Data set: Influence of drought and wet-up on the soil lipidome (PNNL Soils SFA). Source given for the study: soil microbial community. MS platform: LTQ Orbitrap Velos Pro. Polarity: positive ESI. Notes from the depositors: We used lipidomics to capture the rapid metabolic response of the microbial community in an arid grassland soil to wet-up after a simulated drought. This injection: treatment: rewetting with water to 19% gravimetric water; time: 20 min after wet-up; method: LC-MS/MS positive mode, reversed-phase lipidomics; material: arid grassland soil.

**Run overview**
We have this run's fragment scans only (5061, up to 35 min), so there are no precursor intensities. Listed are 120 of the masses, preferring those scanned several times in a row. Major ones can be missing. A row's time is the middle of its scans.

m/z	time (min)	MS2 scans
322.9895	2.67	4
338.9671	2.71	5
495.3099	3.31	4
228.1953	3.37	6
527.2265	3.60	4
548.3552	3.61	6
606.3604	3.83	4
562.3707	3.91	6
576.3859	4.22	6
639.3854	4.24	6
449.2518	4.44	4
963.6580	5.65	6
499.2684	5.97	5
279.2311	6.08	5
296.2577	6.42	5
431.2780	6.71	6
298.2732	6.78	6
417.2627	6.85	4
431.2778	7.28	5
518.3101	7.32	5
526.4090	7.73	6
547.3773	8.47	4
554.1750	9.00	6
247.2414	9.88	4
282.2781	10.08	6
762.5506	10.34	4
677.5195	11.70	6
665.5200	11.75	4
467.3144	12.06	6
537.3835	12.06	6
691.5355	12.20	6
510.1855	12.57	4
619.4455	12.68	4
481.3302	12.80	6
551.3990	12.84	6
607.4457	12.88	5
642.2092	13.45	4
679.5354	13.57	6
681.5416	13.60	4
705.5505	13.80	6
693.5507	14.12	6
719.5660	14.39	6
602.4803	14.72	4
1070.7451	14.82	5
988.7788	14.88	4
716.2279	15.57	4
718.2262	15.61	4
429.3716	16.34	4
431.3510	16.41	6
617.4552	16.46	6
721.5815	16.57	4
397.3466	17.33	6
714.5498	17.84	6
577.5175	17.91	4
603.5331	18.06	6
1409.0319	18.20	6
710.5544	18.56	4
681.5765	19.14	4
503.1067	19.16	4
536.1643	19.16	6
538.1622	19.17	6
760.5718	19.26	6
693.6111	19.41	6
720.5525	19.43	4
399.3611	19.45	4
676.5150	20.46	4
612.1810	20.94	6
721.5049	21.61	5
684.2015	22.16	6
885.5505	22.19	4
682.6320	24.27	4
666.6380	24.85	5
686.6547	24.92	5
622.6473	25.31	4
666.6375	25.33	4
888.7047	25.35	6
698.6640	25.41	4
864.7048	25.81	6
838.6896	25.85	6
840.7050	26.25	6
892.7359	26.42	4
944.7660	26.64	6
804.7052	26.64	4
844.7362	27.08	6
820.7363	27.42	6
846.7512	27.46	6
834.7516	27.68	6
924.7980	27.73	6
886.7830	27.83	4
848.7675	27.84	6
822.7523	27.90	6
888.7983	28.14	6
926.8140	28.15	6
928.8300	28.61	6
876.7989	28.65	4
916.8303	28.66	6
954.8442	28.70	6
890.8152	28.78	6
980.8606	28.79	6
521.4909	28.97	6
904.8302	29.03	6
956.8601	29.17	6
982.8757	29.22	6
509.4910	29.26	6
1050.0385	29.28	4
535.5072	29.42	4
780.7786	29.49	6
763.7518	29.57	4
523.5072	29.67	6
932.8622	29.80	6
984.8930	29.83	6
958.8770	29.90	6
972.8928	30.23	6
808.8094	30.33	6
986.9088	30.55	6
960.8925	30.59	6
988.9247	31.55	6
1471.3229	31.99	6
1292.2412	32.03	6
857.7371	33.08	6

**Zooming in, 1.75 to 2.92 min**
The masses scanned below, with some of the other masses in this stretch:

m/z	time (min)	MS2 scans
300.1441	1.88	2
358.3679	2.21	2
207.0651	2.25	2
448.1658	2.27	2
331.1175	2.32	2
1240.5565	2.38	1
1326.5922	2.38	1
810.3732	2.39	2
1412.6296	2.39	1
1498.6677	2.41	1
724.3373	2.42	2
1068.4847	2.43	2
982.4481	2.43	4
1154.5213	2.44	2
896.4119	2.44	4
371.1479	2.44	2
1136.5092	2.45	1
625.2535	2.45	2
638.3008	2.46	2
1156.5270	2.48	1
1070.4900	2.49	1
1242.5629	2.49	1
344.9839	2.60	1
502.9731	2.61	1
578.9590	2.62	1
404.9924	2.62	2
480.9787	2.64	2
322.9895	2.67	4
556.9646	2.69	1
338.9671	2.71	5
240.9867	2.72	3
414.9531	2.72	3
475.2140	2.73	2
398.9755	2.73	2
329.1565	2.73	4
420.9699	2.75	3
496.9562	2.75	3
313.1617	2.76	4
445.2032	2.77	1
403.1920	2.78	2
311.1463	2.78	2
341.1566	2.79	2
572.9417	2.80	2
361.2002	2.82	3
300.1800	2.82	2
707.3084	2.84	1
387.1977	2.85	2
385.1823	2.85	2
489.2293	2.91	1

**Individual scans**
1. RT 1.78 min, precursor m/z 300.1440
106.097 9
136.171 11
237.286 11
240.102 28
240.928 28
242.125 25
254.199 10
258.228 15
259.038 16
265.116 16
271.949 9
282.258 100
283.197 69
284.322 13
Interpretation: Fragments with one fitting formula: 106.097 C3H12N3O+. Formula: undetermined. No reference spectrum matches.

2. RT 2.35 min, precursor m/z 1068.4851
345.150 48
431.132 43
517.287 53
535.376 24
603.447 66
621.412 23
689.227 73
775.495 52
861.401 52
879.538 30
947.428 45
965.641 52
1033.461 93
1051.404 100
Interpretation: Best ion formula, uncertain: C48H78NO25+. A better scan would help confirm this. Estimated probability 0.86.

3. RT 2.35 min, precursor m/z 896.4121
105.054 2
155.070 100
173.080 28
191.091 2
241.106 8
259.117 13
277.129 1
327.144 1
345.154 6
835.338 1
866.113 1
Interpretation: [M+NH4]+ of C40H62O21, probably CC(O)CC(=O)OC(C)CC(=O)OC(C)CC(=O)OC(C)CC(=O)OC(C)CC(=O)OC(C)CC(=O)OC(C)CC(=O)OC(C)CC(=O)OC(C)CC(=O)OC(C)CC(=O)O. Estimated probability 0.72. Class: Carboxylic acids and derivatives.
Structure candidates for C40H62O21 [M+NH4]+, most likely first: CC(O)CC(=O)OC(C)CC(=O)OC(C)CC(=O)OC(C)CC(=O)OC(C)CC(=O)OC(C)CC(=O)OC(C)CC(=O)OC(C)CC(=O)OC(C)CC(=O)OC(C)CC(=O)O, p=0.72; not listed, p=0.28

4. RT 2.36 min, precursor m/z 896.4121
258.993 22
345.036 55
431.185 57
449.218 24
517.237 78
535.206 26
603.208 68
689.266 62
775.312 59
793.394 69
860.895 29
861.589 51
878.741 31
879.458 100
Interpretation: Best ion formula, uncertain: C40H66NO21+. A better scan would help confirm this.

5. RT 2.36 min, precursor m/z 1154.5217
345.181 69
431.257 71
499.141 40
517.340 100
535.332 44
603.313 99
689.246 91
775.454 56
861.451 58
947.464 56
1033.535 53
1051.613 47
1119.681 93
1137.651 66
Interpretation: Best ion formula, uncertain: C52H84NO27+. Estimated probability 0.86. Class: Carboxylic acids and derivatives. A better scan would help confirm this.

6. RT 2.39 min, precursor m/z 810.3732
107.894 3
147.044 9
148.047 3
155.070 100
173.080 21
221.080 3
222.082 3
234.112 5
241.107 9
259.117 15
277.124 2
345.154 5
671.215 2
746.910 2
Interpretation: [M+NH4]+ of C36H56O19; best candidate, uncertain: CC(O)CC(=O)OC(C)CC(=O)OC(C)CC(=O)OC(C)CC(=O)OC(C)CC(=O)OC(C)CC(=O)OC(C)CC(=O)OC(C)CC(=O)OC(C)CC(=O)O. Estimated probability 0.66.
Structure candidates for C36H56O19 [M+NH4]+, most likely first: CC(O)CC(=O)OC(C)CC(=O)OC(C)CC(=O)OC(C)CC(=O)OC(C)CC(=O)OC(C)CC(=O)OC(C)CC(=O)OC(C)CC(=O)OC(C)CC(=O)O, p=0.66; not listed, p=0.34

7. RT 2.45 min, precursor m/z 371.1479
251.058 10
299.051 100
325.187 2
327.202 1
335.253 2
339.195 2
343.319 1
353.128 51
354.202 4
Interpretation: The ion is C21H23O6+. A better scan would help confirm this. Much of the strong signal is not assigned to this ion.

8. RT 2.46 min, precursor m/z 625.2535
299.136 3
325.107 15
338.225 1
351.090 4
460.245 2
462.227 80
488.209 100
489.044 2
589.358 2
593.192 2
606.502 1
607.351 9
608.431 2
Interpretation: Likely Grossamide or its isomer, COc1cc(C2Oc3c(OC)cc(C=CC(=O)NCCc4ccc(O)cc4)cc3C2C(=O)NCCc2ccc(O)cc2)ccc1O or a close isomer (C36H36N2O8, [M+H]+). A better scan would help confirm this. Estimated probability 0.80.
Structure candidates for C36H36N2O8 [M+H]+, most likely first: Grossamide or its isomer, COc1cc(C2Oc3c(OC)cc(C=CC(=O)NCCc4ccc(O)cc4)cc3C2C(=O)NCCc2ccc(O)cc2)ccc1O, p=0.33; COc1cc(C=C(C(=O)NCCc2ccc(O)cc2)C(=Cc2ccc(O)c(OC)c2)C(=O)NCCc2ccc(O)cc2)ccc1O, p=0.04; COc1cc(O)cc(C2Oc3c(OC)cc(C=CC(=O)NCCc4ccc(O)cc4)cc3C2C(=O)NCCc2ccc(O)cc2)c1, p=0.03; not listed, p=0.60

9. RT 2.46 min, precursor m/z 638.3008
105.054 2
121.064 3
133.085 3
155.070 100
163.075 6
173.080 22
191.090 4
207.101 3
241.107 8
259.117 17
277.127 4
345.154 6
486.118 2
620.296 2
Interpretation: [M+NH4]+ of C28H44O15, probably CC(O)CC(=O)OC(C)CC(=O)OC(C)CC(=O)OC(C)CC(=O)OC(C)CC(=O)OC(C)CC(=O)OC(C)CC(=O)O. Estimated probability 0.73. Class: Carboxylic acids and derivatives.
Structure candidates for C28H44O15 [M+NH4]+, most likely first: CC(O)CC(=O)OC(C)CC(=O)OC(C)CC(=O)OC(C)CC(=O)OC(C)CC(=O)OC(C)CC(=O)OC(C)CC(=O)O, p=0.73; not listed, p=0.27

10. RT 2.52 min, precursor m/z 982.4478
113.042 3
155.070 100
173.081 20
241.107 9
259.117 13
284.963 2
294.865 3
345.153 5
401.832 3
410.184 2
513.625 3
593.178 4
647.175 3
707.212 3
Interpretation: Ion C44H72NO23+, likely [M+NH4]+ of C44H68O23; structure open. Estimated probability 0.85.
Structure candidates for C44H68O23 [M+NH4]+, most likely first: CC(O)CC(=O)OC(C)CC(=O)OC(C)CC(=O)OC(C)CC(=O)OC(C)CC(=O)OC(C)CC(=O)OC(C)CC(=O)OC(C)CC(=O)OC(C)CC(=O)OC(C)CC(=O)OC(C)CC(=O)O (in silico), p=0.20; not listed, p=0.80

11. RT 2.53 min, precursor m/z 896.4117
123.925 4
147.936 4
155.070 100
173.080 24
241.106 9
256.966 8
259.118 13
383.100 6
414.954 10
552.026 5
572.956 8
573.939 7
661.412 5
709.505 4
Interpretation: [M+NH4]+ of C40H62O21; best candidate, uncertain: CC(O)CC(=O)OC(C)CC(=O)OC(C)CC(=O)OC(C)CC(=O)OC(C)CC(=O)OC(C)CC(=O)OC(C)CC(=O)OC(C)CC(=O)OC(C)CC(=O)OC(C)CC(=O)O. Estimated probability 0.65.
Structure candidates for C40H62O21 [M+NH4]+, most likely first: CC(O)CC(=O)OC(C)CC(=O)OC(C)CC(=O)OC(C)CC(=O)OC(C)CC(=O)OC(C)CC(=O)OC(C)CC(=O)OC(C)CC(=O)OC(C)CC(=O)OC(C)CC(=O)O, p=0.65; not listed, p=0.35

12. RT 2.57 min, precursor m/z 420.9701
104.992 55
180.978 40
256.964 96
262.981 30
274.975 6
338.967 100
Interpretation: Likely inorganic or metal-containing ion. Estimated probability 0.80.

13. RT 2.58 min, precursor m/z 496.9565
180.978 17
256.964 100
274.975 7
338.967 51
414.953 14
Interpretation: Likely inorganic or metal-containing ion. Estimated probability 0.80.

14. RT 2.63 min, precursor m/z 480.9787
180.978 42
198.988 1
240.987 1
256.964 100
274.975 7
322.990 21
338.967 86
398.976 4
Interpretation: Likely inorganic or metal-containing ion. Estimated probability 0.80.

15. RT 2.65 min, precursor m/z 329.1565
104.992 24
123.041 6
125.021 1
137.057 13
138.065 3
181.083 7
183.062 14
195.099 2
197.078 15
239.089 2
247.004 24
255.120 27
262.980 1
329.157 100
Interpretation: Best ion formula, uncertain: C14H26NaO7+. This ion alone may not settle the call. Estimated probability 0.74.

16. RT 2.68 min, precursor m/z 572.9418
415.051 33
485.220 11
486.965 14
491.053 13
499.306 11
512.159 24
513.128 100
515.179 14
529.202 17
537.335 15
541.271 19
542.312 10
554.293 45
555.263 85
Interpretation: Likely inorganic or metal-containing ion. A better scan would help confirm this. Estimated probability 0.78.

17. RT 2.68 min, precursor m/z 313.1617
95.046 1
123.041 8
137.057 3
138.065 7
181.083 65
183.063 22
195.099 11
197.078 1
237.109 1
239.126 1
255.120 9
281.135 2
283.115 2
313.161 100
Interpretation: Ion C14H26NaO6+, likely [M+Na]+ of C14H26O6; structure open. Estimated probability 0.88.

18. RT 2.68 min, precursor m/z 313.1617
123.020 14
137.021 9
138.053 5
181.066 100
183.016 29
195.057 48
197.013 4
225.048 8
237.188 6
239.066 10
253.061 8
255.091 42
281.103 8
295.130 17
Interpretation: Best ion formula, uncertain: C14H26NaO6+. A better scan would help confirm this. Much of the strong signal is not assigned to this ion.

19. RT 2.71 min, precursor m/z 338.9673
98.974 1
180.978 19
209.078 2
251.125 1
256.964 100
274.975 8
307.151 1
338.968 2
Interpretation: Formula: undetermined. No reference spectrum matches.

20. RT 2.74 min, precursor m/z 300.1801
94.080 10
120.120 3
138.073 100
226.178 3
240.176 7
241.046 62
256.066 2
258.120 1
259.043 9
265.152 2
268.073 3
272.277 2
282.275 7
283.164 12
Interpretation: The ion is C15H26NO5+. A better scan would help confirm this. Much of the strong signal is not assigned to this ion.

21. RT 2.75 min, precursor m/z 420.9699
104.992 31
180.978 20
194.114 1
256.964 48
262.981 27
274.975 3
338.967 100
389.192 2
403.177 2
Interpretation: Likely inorganic or metal-containing ion. Estimated probability 0.80.

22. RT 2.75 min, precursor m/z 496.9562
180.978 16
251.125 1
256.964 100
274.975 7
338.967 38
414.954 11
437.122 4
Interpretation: Likely inorganic or metal-containing ion. Estimated probability 0.80.

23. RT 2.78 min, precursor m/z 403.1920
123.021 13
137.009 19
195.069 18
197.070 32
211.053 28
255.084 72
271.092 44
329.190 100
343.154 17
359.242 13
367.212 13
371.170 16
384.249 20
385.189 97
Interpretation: Best ion formula, uncertain: C17H32NaO9+. A better scan would help confirm this. Much of the strong signal is not assigned to this ion.

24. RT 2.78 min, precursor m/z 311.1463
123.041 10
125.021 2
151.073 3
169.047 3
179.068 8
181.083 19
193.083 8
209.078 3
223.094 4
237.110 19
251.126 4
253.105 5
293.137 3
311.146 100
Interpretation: Precursor loses C2H4O2 to 251.126. Ion C14H24NaO6+, likely [M+Na]+ of C14H24O6; structure open. Estimated probability 0.83.

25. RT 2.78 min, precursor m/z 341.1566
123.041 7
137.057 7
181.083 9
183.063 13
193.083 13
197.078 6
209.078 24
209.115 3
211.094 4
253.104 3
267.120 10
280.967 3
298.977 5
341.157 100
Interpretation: Precursor loses C5H8O4 to 209.115. Formula: undetermined. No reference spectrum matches.

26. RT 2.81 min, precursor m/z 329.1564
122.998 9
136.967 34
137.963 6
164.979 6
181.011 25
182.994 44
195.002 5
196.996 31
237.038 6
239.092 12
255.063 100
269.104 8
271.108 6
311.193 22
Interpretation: Best ion formula, uncertain: C14H26NaO7+. This ion alone may not settle the call. Much of the strong signal is not assigned to this ion.

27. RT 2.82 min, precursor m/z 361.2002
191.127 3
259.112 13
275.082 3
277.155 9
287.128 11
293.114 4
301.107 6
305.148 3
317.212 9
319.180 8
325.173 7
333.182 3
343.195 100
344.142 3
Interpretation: Ion C21H29O5+, likely [M+H]+ of C21H28O5; structure open.

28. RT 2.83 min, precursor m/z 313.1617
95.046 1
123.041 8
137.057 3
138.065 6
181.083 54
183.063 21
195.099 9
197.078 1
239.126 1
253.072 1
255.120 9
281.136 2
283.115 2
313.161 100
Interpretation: Ion C14H26NaO6+, likely [M+Na]+ of C14H26O6; structure open. Estimated probability 0.88.

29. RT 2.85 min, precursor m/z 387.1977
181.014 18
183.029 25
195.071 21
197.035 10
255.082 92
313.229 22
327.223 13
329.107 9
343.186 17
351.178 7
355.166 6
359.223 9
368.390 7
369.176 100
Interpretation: Best ion formula, uncertain: C17H32NaO8+. A better scan would help confirm this. Much of the strong signal is not assigned to this ion.

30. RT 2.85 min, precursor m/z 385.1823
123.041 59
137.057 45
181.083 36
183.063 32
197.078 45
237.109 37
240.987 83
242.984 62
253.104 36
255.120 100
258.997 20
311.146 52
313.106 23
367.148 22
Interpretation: Formula: undetermined. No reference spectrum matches.

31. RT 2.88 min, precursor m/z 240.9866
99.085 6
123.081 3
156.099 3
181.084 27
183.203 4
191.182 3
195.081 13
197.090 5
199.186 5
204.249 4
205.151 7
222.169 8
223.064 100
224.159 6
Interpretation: Likely inorganic or metal-containing ion. A better scan would help confirm this. Estimated probability 0.78.

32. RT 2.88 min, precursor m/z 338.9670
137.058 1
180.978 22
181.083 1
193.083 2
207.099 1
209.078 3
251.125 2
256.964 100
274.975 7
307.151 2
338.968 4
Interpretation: Formula: undetermined. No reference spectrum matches.

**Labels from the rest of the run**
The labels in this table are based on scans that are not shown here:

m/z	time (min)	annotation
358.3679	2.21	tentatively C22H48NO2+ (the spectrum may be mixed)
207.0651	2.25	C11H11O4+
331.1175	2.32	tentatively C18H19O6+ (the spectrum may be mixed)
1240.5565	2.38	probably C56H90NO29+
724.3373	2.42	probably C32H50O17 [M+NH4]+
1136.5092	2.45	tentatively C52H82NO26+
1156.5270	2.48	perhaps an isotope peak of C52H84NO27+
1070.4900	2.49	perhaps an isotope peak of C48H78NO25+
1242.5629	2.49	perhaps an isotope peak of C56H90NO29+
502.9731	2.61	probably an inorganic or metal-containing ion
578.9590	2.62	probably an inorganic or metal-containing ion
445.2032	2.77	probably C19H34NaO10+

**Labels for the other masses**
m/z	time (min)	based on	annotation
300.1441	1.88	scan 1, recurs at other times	not assigned (perhaps background, or a peak's tail)
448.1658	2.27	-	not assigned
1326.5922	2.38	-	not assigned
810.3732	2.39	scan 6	tentatively CC(O)CC(=O)OC(C)CC(=O)OC(C)CC(=O)OC(C)CC(=O)OC(C)CC(=O)OC(C)CC(=O)OC(C)CC(=O)OC(C)CC(=O)OC(C)CC(=O)O, C36H56O19 [M+NH4]+, usually a lab contaminant
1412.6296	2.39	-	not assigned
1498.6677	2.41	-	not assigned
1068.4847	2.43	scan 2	tentatively C48H78NO25+
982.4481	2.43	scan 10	probably C44H68O23 [M+NH4]+
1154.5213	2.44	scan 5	tentatively C52H84NO27+
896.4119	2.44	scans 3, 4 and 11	likely CC(O)CC(=O)OC(C)CC(=O)OC(C)CC(=O)OC(C)CC(=O)OC(C)CC(=O)OC(C)CC(=O)OC(C)CC(=O)OC(C)CC(=O)OC(C)CC(=O)OC(C)CC(=O)O, C40H62O21 [M+NH4]+
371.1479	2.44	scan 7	probably C21H23O6+ (the spectrum may be mixed)
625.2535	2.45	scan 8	likely Grossamide or its isomer, C36H36N2O8 [M+H]+
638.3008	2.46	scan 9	likely CC(O)CC(=O)OC(C)CC(=O)OC(C)CC(=O)OC(C)CC(=O)OC(C)CC(=O)OC(C)CC(=O)OC(C)CC(=O)O, C28H44O15 [M+NH4]+, usually a lab contaminant
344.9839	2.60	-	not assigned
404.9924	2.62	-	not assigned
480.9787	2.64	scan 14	probably an inorganic or metal-containing ion
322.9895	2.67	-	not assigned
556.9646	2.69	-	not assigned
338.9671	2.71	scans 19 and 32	not assigned
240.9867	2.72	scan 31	probably an inorganic or metal-containing ion
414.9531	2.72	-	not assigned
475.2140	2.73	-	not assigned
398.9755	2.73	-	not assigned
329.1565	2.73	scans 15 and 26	tentatively C14H26NaO7+
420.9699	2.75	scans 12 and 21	probably an inorganic or metal-containing ion
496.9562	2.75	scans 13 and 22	probably an inorganic or metal-containing ion
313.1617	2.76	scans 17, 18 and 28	probably C14H26O6 [M+Na]+
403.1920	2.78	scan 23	tentatively C17H32NaO9+ (the spectrum may be mixed)
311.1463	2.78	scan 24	probably C14H24O6 [M+Na]+
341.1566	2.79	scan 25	not assigned
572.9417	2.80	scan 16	probably an inorganic or metal-containing ion
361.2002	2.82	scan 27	probably C21H28O5 [M+H]+
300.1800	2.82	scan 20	probably C15H26NO5+ (the spectrum may be mixed)
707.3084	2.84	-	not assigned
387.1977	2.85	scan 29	tentatively C17H32NaO8+ (the spectrum may be mixed)
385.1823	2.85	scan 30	not assigned
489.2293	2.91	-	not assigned